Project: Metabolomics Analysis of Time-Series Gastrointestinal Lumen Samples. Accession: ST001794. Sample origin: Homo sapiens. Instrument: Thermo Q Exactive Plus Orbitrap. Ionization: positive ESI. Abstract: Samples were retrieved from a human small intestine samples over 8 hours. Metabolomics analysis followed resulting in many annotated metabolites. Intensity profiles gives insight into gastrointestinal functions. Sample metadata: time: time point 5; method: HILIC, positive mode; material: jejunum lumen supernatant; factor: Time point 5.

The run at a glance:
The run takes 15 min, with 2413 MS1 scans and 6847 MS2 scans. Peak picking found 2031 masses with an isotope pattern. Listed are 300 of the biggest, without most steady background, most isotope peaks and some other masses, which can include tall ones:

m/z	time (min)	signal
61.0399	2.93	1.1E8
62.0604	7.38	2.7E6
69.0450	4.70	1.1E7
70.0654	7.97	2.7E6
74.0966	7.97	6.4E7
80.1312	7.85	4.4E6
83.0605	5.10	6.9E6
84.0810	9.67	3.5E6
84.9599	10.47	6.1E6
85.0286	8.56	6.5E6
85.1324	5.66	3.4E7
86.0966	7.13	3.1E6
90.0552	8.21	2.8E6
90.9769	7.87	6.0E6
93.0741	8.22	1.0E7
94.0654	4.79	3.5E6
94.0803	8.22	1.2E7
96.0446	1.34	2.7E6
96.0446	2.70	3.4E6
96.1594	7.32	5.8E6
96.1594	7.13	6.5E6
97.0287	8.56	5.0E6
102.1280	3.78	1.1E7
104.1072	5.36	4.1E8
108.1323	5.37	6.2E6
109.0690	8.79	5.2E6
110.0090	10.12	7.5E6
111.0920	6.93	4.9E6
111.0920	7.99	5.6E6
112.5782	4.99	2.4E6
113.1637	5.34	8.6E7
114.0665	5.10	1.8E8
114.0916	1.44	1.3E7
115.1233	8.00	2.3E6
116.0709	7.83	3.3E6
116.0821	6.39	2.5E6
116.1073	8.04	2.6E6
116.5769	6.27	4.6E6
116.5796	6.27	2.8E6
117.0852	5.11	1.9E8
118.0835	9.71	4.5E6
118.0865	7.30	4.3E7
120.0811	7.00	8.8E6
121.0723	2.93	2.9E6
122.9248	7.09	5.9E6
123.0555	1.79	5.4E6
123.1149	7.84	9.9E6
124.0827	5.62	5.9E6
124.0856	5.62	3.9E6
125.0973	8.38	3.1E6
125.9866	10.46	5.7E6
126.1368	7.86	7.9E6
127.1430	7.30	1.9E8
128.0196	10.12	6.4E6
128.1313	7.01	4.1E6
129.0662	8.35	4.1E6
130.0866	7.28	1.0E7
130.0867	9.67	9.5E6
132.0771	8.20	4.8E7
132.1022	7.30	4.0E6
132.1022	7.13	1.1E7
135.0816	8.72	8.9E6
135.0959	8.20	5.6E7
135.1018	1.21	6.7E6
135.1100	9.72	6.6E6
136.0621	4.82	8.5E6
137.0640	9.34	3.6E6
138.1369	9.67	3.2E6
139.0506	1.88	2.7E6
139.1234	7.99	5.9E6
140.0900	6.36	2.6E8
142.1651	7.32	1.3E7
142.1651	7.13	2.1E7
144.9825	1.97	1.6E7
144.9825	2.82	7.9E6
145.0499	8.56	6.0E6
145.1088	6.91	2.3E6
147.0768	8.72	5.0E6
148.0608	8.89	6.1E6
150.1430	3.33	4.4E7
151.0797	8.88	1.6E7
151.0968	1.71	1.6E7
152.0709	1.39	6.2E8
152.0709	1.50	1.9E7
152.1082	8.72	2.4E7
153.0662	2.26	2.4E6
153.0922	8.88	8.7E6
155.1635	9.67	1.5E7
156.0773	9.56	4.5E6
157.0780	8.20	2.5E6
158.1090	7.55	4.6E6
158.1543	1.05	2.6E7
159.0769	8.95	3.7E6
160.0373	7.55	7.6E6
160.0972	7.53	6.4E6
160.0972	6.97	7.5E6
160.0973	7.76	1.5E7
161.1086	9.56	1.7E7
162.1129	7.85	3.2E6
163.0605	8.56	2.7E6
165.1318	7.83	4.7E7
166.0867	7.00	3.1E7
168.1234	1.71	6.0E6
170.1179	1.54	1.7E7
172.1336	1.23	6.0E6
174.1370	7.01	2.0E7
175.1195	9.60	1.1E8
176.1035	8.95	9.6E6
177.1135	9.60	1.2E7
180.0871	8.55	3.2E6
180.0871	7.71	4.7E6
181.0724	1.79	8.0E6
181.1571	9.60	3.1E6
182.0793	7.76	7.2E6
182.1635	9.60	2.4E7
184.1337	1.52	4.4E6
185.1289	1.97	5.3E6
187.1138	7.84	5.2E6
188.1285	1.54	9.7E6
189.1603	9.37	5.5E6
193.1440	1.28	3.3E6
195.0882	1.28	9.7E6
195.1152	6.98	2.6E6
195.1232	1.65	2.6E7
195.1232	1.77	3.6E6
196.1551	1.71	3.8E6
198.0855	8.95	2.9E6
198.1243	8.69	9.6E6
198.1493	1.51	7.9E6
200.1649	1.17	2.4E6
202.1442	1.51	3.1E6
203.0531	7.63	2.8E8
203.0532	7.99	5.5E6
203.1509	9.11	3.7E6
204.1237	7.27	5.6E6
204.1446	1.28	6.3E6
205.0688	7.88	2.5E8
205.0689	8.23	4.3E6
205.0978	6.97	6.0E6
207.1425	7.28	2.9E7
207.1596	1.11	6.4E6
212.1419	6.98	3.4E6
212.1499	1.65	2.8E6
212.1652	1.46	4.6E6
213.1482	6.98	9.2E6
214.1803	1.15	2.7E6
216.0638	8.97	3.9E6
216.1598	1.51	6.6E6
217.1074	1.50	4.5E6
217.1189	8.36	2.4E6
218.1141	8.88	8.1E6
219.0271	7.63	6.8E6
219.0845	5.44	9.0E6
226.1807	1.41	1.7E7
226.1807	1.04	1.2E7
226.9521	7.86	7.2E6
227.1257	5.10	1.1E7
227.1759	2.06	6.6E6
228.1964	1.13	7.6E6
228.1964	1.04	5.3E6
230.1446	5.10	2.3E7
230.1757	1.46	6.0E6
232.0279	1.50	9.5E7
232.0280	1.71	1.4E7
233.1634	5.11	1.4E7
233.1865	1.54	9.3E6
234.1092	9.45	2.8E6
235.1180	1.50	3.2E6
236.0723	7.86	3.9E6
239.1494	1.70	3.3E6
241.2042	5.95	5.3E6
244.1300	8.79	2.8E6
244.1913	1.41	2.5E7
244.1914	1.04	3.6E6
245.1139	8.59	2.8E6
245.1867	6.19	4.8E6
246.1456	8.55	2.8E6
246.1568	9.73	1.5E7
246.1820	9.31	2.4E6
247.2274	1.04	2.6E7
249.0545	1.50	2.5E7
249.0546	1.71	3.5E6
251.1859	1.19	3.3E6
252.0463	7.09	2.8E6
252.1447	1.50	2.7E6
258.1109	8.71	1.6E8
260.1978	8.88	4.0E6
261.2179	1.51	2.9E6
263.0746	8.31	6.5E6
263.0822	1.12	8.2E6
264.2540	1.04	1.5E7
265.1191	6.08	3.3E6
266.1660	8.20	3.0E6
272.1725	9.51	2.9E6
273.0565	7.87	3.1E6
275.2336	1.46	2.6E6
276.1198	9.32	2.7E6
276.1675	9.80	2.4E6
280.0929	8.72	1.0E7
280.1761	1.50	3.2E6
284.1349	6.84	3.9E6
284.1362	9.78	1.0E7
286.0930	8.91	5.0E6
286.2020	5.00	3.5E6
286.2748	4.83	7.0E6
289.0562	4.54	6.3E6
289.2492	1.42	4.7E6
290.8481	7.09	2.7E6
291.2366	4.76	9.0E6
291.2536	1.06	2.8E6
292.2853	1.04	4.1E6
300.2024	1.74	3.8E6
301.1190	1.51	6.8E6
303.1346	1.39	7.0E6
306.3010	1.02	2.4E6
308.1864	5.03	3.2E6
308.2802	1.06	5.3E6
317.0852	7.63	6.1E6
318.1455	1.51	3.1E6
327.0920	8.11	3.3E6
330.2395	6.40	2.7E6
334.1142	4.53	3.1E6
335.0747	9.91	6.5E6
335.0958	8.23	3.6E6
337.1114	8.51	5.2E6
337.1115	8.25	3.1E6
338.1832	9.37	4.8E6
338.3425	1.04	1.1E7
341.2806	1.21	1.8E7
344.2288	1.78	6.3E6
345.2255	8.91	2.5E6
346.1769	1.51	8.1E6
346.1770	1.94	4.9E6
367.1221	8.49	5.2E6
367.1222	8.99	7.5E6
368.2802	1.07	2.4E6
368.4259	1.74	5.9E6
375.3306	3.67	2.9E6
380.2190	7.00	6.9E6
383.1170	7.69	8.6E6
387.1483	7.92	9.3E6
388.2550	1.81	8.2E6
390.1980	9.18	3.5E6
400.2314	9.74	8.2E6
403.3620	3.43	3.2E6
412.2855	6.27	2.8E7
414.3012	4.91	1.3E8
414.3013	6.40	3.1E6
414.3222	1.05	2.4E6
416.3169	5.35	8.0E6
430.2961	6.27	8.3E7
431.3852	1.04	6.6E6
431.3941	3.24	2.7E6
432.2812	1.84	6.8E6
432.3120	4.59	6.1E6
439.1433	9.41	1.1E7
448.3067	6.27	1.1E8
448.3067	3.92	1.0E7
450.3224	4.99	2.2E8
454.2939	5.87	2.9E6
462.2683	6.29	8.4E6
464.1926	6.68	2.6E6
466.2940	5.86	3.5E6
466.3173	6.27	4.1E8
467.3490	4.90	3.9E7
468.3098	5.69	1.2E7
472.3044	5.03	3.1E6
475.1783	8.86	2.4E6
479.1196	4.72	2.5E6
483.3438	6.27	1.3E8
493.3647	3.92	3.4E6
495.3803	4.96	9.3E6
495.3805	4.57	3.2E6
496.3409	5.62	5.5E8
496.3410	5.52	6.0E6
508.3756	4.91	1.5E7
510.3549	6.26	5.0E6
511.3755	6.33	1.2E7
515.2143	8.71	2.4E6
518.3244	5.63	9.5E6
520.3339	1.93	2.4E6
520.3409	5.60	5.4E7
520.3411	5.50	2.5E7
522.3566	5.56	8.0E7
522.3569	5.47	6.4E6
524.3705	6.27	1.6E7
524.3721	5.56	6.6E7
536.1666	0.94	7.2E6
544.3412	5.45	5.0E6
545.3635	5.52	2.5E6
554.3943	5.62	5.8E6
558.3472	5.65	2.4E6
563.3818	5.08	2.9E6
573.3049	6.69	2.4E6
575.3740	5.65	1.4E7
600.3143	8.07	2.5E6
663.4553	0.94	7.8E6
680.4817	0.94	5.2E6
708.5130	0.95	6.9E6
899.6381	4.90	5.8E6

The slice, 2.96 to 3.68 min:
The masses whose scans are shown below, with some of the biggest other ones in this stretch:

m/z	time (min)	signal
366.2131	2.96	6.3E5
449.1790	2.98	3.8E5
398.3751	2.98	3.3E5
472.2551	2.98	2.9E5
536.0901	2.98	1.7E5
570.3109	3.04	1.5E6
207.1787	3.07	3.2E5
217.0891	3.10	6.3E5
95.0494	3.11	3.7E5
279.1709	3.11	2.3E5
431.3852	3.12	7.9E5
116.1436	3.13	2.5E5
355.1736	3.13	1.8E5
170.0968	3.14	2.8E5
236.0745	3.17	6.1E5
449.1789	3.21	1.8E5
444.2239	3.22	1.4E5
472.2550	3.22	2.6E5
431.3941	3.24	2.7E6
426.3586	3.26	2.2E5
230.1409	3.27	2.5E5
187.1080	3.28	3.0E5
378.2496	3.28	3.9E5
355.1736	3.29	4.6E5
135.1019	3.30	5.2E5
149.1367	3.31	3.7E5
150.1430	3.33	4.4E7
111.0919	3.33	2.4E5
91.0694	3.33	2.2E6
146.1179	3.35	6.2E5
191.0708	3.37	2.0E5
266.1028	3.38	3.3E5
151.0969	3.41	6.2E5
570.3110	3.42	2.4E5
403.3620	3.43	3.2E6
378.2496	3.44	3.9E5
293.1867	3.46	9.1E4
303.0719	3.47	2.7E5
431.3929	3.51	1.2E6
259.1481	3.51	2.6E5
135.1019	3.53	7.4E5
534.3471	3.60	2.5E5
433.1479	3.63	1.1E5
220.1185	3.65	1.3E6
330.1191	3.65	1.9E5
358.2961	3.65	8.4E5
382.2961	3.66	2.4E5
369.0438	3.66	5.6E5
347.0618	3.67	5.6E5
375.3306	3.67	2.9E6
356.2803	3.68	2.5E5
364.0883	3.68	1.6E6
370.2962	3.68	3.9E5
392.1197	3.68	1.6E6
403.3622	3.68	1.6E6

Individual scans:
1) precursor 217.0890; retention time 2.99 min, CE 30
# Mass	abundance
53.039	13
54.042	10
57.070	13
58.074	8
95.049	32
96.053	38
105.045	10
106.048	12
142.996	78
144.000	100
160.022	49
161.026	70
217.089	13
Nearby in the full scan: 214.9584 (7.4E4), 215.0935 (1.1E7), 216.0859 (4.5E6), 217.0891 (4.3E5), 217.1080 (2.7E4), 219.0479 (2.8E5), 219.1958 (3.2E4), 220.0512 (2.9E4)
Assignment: Probably not a sample metabolite as such: magnesium adduct ion, MgC4H16N3O4Na+.

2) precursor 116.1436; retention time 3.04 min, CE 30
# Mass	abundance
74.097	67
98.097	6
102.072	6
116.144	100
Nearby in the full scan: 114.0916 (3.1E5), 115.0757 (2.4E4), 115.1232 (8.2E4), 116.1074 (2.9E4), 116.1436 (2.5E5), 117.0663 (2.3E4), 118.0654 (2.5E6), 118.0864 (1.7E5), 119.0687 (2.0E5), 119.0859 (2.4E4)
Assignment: C7H18N+; most likely C7H17N as [M+H]+. No structure assigned.
Assigned peaks:
116.144 C7H18N+ (precursor)
74.097 C4H12N+ loss of C3H6
Possible structures for C7H17N [M+H]+ (probability):
CCCN(CC)CC (24%)
N-methyl-N-propan-2-ylpropan-2-amine, CC(C)N(C)C(C)C (4%)
N-methyl-N-propan-2-ylpropan-1-amine, CCCN(C)C(C)C (3%)
something else (69%)

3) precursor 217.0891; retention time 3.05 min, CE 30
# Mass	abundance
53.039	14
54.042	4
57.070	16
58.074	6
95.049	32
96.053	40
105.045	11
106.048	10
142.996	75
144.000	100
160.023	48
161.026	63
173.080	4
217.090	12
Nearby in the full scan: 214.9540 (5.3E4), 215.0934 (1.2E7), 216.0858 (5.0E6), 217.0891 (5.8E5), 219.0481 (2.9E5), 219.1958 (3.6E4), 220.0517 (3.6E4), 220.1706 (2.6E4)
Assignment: Probably not a sample metabolite as such: magnesium adduct ion, MgC4H16N3O4Na+.

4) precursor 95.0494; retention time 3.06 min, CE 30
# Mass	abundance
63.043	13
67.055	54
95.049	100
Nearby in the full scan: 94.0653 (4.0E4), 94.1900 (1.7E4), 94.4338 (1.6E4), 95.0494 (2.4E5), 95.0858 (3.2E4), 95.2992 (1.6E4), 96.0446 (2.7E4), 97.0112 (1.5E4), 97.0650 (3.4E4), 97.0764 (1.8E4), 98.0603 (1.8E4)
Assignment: The ion is C6H7O+. This scan alone may not settle the call.
Assigned peaks:
95.049 C6H7O+ (precursor)
67.055 C5H7+ loss of CO

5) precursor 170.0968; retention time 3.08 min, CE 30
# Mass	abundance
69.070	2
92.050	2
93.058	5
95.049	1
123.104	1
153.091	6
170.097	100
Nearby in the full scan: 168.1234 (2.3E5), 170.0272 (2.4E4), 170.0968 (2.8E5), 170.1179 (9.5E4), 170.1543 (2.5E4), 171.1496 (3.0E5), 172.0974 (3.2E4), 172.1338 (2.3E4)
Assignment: The ion is C12H12N+.

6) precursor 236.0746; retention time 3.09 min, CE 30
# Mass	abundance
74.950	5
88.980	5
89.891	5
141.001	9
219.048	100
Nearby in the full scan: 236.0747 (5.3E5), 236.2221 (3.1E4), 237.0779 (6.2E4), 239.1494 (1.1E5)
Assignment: Ion formula probably C12H14NO2S+.
Assigned peaks:
219.048 C12H11O2S+ loss of NH3
141.001 C6H5O2S+ loss of C6H9N

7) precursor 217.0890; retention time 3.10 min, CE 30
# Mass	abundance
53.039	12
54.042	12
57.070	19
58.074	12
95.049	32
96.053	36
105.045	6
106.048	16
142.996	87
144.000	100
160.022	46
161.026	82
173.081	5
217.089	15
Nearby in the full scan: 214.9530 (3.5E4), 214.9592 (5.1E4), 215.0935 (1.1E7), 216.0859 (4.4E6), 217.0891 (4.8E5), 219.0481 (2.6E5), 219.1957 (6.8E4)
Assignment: Probably not a sample metabolite as such: magnesium adduct ion, MgC4H16N3O4Na+.

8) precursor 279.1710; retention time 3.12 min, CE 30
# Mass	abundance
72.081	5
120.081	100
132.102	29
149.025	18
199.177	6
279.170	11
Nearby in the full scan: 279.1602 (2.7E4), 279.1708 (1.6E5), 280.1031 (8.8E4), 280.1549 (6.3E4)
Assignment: C15H23N2O3+; most likely C15H22N2O3 as [M+H]+. No structure assigned.
Assigned peaks:
279.170 C15H23N2O3+ (precursor)
149.025 C8H5O3+ loss of C7H18N2
132.102 C6H14NO2+ loss of C9H9NO
120.081 C8H10N+ loss of C7H13NO3
72.081 C4H10N+
Possible structures for C15H22N2O3 [M+H]+ (probability):
COC(=O)C(NC(=O)C(N)Cc1ccccc1)C(C)C (in silico) (14%)
something else (86%)

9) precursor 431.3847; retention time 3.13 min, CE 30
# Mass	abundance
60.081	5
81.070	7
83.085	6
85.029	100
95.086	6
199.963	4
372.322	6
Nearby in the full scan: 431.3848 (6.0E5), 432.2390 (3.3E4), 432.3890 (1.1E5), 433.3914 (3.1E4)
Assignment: Small ions: 95.086 C7H11+, 85.029 C4H5O2+, 83.085 C6H11+, 81.070 C6H9+, 60.081 C3H10N+. Tentative formulas, best first: C24H51N2O4+ 0.46.

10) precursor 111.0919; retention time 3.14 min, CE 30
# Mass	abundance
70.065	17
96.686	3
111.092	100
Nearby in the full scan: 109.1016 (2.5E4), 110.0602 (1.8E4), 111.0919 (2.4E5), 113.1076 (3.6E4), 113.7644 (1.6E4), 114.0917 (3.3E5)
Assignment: The ion is C6H11N2+. This scan alone may not settle the call.
Assigned peaks:
111.092 C6H11N2+ (precursor)
70.065 C4H8N+ loss of C2H3N

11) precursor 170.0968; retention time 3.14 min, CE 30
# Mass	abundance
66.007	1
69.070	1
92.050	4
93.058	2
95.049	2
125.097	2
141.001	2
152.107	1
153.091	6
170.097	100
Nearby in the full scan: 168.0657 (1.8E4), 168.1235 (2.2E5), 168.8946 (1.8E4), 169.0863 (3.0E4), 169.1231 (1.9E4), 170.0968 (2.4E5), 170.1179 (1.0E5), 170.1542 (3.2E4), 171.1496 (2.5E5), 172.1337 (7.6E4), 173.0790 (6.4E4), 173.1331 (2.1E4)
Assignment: The ion is C12H12N+.

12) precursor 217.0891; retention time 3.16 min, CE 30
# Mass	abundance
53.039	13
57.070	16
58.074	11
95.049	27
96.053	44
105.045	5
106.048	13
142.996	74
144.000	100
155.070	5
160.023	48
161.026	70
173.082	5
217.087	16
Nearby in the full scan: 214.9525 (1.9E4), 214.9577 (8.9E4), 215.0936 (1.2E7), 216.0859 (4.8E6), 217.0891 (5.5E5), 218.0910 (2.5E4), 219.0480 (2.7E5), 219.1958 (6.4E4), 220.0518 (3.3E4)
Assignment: Probably not a sample metabolite as such: magnesium adduct ion, MgC4H16N3O4Na+.

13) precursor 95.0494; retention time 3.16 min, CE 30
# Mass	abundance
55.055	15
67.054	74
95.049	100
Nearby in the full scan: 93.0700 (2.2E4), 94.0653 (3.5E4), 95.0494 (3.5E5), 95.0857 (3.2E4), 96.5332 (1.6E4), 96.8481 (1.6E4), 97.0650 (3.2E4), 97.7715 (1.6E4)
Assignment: The ion is C6H7O+. This scan alone may not settle the call.
Assigned peaks:
95.049 C6H7O+ (precursor)
67.054 C5H7+ loss of CO

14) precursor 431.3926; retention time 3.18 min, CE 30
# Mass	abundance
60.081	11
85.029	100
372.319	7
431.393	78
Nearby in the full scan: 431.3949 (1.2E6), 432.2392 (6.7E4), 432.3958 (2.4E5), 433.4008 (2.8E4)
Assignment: Small ions: 85.029 C4H5O2+, 60.081 C3H10N+.

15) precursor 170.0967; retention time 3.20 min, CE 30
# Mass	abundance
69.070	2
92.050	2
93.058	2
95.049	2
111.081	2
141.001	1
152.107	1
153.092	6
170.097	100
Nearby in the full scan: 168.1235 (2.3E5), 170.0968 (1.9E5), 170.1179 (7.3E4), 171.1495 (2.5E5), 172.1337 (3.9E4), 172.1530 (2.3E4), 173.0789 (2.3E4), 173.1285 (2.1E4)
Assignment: The ion is C12H12N+.

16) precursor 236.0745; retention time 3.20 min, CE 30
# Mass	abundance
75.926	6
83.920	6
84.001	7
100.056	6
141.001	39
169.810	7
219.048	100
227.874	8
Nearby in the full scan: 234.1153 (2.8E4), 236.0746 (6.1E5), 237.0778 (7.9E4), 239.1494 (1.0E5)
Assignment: [M+NH4]+ of C12H10O2S, probably Diphenylsulfone, O=S(=O)(c1ccccc1)c1ccccc1. This scan alone may not settle the call.
Assigned peaks:
219.048 C12H11O2S+ loss of NH3
141.001 C6H5O2S+ from *S(=O)(=O)c1ccccc1
Possible structures for C12H10O2S [M+NH4]+ (probability):
Diphenylsulfone, O=S(=O)(c1ccccc1)c1ccccc1 (89%)
something else (11%)

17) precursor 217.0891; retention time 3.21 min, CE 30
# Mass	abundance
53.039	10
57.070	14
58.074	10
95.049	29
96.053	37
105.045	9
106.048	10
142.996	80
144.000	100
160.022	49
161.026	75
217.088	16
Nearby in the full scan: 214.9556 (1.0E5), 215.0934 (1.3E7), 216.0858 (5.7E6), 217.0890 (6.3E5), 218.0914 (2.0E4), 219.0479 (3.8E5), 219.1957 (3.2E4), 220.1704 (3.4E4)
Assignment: Probably not a sample metabolite as such: magnesium adduct ion, MgC4H16N3O4Na+.

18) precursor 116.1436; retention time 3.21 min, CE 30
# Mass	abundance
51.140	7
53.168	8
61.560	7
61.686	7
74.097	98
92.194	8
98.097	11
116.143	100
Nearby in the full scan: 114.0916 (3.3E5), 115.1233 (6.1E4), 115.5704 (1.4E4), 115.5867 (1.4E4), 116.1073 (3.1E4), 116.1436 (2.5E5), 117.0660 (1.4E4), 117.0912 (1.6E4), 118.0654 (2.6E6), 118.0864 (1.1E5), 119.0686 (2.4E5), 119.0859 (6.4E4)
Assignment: C7H18N+; most likely C7H17N as [M+H]+. No structure assigned. Class: Organonitrogen compounds. This scan alone may not settle the call.
Assigned peaks:
116.143 C7H18N+ (precursor)
74.097 C4H12N+ loss of C3H6
Possible structures for C7H17N [M+H]+ (probability):
CCCN(CC)CC (23%)
Heptylamine, CCCCCCCN (7%)
N-methyl-N-propan-2-ylpropan-2-amine, CC(C)N(C)C(C)C (4%)
something else (66%)

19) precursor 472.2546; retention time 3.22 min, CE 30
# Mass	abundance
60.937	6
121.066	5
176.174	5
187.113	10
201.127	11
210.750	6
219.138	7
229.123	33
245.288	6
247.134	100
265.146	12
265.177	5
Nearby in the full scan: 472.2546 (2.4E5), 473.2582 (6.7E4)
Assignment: C23H38NO9+; most likely C23H34O9 as [M+NH4]+. No structure assigned.
Assigned peaks:
247.134 C15H19O3+
229.123 C15H17O2+
219.138 C14H19O2+
187.113 C13H15O+
121.066 C8H9O+

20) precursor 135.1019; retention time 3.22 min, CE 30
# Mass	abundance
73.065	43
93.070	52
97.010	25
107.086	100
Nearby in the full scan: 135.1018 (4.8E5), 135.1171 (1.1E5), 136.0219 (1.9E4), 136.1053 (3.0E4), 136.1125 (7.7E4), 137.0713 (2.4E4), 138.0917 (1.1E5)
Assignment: C6H15O3+; most likely C6H14O3 as [M+H]+. No structure assigned. Much of the strong signal is not assigned to this ion.

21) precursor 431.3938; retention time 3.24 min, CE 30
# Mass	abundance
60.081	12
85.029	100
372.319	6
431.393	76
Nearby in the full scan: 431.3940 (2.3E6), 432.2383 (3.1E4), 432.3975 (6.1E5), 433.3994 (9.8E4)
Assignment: Small ions: 85.029 C4H5O2+, 60.081 C3H10N+.

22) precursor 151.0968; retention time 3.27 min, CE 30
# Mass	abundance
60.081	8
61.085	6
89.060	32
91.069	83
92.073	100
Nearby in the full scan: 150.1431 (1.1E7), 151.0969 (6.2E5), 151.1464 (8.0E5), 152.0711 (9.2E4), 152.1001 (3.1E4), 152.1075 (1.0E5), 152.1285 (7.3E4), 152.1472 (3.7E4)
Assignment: The ion is C6H15O4+. Much of the strong signal is not assigned to this ion. The spectrum may be mixed.

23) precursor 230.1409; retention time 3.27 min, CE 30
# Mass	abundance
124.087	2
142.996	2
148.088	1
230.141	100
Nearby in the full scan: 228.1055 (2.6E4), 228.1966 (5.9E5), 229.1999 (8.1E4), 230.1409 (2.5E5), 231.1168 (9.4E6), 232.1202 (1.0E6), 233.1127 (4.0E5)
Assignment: Ion formula probably C12H16N5+. This scan alone may not settle the call.
Assigned peaks:
230.141 C12H16N5+ (precursor)
148.088 C8H10N3+ loss of C4H6N2
124.087 C6H10N3+ loss of C6H6N2

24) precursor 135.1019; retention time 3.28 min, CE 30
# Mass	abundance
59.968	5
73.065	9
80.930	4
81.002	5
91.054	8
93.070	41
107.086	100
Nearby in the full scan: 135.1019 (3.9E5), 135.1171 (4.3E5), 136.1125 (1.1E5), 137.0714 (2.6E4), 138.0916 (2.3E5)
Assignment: Ion formula probably C6H15O3+. This scan alone may not settle the call. Much of the strong signal is not assigned to this ion. The spectrum may be mixed.

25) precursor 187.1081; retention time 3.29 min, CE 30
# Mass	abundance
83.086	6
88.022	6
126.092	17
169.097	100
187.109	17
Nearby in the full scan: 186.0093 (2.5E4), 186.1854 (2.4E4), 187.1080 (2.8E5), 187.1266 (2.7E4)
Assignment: C8H15N2O3+; most likely C8H14N2O3 as [M+H]+. No structure assigned.
Assigned peaks:
187.109 C8H15N2O3+ (precursor)
169.097 C8H13N2O2+ loss of H2O
126.092 C7H12NO+ loss of CH3NO2
83.086 C6H11+ loss of C2H4N2O3
Possible structures for C8H14N2O3 [M+H]+ (probability):
4-(5-methyl-2-oxoimidazolidin-4-yl)butanoic acid, CC1NC(=O)NC1CCCC(=O)O (28%)
something else (72%)

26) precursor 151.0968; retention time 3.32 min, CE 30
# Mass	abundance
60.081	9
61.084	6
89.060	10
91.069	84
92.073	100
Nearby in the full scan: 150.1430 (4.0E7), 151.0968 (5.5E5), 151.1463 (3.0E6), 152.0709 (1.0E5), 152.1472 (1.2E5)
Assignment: The ion is C6H15O4+. Much of the strong signal is not assigned to this ion. The spectrum may be mixed.

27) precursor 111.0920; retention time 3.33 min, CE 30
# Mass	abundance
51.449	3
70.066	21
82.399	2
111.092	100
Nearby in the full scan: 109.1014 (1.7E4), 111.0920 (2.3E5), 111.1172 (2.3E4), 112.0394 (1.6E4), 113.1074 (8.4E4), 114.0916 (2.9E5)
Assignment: The ion is C6H11N2+. This scan alone may not settle the call.
Assigned peaks:
111.092 C6H11N2+ (precursor)
70.066 C4H8N+ loss of C2H3N

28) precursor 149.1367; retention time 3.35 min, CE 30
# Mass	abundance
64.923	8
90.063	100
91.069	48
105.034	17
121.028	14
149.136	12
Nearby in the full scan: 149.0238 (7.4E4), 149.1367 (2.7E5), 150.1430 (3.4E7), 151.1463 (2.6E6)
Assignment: Losses from the precursor: C3H9N to 90.063.

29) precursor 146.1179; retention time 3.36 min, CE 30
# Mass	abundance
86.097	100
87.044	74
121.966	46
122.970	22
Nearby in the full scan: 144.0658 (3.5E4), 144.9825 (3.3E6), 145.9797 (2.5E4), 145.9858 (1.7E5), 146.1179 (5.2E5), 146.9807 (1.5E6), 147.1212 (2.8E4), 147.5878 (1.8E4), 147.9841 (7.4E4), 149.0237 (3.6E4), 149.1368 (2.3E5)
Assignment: The ion is C7H16NO2+.
Assigned peaks:
87.044 C4H7O2+ loss of C3H9N
86.097 C5H12N+ loss of C2H4O2
Possible structures (probability):
Acetylcholine, CC(=O)OCC[N+](C)(C)C as [M]+ (22%)
2-[ethyl(methyl)amino]ethyl acetate, CCN(C)CCOC(C)=O as [M+H]+ (7%)
something else (71%)

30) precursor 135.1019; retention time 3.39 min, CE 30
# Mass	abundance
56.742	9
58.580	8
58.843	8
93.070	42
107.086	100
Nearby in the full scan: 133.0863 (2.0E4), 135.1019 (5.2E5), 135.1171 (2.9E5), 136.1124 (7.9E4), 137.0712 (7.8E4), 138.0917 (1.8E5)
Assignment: Ion formula probably C6H15O3+. This scan alone may not settle the call. Much of the strong signal is not assigned to this ion.

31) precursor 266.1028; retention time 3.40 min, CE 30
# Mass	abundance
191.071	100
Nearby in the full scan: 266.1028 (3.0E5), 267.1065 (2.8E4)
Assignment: Ion formula probably C13H16NO5+. This scan alone may not settle the call.
Assigned peaks:
191.071 C11H11O3+ loss of C2H5NO2

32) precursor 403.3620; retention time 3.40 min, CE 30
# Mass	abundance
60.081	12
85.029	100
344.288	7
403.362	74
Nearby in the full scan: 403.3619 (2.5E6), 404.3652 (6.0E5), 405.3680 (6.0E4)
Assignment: Small ions: 85.029 C4H5O2+, 60.081 C3H10N+.

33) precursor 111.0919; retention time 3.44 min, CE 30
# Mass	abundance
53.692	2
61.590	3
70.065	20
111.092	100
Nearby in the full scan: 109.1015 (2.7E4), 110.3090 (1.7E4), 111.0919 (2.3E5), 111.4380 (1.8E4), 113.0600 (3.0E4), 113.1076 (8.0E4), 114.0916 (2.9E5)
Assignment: The ion is C6H11N2+. This scan alone may not settle the call.
Assigned peaks:
111.092 C6H11N2+ (precursor)
70.065 C4H8N+ loss of C2H3N

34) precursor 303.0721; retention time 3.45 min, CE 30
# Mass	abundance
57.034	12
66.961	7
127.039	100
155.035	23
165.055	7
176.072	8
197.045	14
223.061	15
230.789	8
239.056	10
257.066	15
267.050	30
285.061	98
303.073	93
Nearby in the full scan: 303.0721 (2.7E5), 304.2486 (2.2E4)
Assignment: Ion formula probably C12H15O9+.
Assigned peaks:
303.073 C12H15O9+ (precursor)
285.061 C12H13O8+ loss of H2O
267.050 C12H11O7+ loss of 2 H2O
257.066 C11H13O7+ loss of CH2O2
239.056 C11H11O6+ loss of CH2O2 + H2O
223.061 C11H11O5+ loss of CH4O4
197.045 C9H9O5+ loss of C3H6O4
165.055 C9H9O3+ loss of C3H6O6
155.035 C7H7O4+ loss of C5H8O5
127.039 C6H7O3+ loss of C6H8O6
57.034 C3H5O+

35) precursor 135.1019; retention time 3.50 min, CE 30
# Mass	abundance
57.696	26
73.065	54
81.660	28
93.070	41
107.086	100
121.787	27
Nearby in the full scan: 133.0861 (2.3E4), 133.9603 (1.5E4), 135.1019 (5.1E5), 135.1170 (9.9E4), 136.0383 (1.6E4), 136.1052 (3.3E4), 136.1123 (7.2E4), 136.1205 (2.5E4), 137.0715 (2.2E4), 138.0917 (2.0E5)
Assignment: The ion is C6H15O3+. This scan alone may not settle the call. Much of the strong signal is not assigned to this ion.

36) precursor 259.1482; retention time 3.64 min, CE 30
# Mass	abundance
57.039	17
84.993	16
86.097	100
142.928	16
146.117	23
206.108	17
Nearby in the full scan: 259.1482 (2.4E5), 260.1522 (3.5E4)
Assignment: The ion is C12H23N2O2S+. Another ion of the same compound would help confirm this.
Assigned peaks:
146.117 C7H16NO2+ loss of C5H7NS
86.097 C5H12N+ loss of C7H11NO2S

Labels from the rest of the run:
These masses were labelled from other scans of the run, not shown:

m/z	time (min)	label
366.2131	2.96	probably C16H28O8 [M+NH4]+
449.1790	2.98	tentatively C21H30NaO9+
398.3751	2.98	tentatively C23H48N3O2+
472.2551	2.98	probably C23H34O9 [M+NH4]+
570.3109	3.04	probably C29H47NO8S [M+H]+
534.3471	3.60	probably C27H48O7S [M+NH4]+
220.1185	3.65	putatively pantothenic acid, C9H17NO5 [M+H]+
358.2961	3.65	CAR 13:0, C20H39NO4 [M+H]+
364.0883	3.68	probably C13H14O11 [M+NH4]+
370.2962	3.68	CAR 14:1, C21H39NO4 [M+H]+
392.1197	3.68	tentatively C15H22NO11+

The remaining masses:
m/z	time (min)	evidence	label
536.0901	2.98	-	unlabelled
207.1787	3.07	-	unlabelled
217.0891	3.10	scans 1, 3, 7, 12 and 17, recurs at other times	probably a magnesium adduct ion (perhaps background, or a peak's tail)
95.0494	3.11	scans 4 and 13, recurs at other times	probably C6H7O+ (perhaps background, or a peak's tail)
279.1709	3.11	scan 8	probably C15H22N2O3 [M+H]+
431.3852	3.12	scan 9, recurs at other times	unlabelled (perhaps background, or a peak's tail)
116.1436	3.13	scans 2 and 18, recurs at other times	probably C7H17N [M+H]+ (perhaps background, or a peak's tail)
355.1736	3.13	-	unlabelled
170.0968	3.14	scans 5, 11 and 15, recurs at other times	probably C12H12N+ (perhaps background, or a peak's tail)
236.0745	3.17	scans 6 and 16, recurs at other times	likely Diphenylsulfone, C12H10O2S [M+NH4]+, usually a lab contaminant (perhaps background, or a peak's tail)
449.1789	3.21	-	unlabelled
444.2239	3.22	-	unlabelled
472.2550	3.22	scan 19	probably C23H34O9 [M+NH4]+
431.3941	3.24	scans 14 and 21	unlabelled
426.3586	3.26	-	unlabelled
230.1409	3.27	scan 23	tentatively C12H16N5+
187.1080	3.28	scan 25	probably C8H14N2O3 [M+H]+
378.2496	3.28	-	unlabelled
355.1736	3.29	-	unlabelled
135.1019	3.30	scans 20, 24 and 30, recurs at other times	probably C6H14O3 [M+H]+ (the spectrum may be mixed) (perhaps background, or a peak's tail)
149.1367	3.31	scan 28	unlabelled
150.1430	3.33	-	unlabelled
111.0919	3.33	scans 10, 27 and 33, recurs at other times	probably C6H11N2+ (perhaps background, or a peak's tail)
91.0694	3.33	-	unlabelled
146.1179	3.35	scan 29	C7H16NO2+
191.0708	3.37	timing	probably an in-source fragment of the molecule that gives 266.1028 (tentatively C13H16NO5+)
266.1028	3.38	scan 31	tentatively C13H16NO5+
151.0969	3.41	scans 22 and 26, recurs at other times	probably C6H15O4+ (the spectrum may be mixed) (perhaps background, or a peak's tail)
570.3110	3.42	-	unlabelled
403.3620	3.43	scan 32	unlabelled
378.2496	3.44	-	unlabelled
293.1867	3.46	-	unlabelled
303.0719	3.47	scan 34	tentatively C12H15O9+
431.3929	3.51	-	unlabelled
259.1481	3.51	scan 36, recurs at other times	probably C12H23N2O2S+ (perhaps background, or a peak's tail)
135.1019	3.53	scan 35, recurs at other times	probably C6H15O3+ (the spectrum may be mixed) (perhaps background, or a peak's tail)
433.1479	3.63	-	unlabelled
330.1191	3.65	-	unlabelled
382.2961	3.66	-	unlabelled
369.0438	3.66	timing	probably [M+Na]+ of the molecule that gives 364.0883 (C13H14O11)
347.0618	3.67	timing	probably [M+H]+ of the molecule that gives 364.0883 (C13H14O11)
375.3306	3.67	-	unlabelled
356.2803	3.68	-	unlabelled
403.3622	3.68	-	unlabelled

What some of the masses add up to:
- At 3.68 min, 3 masses probably come from one molecule, C13H14O11: 364.0883 [M+NH4]+, 347.0618 [M+H]+ and 369.0438 [M+Na]+.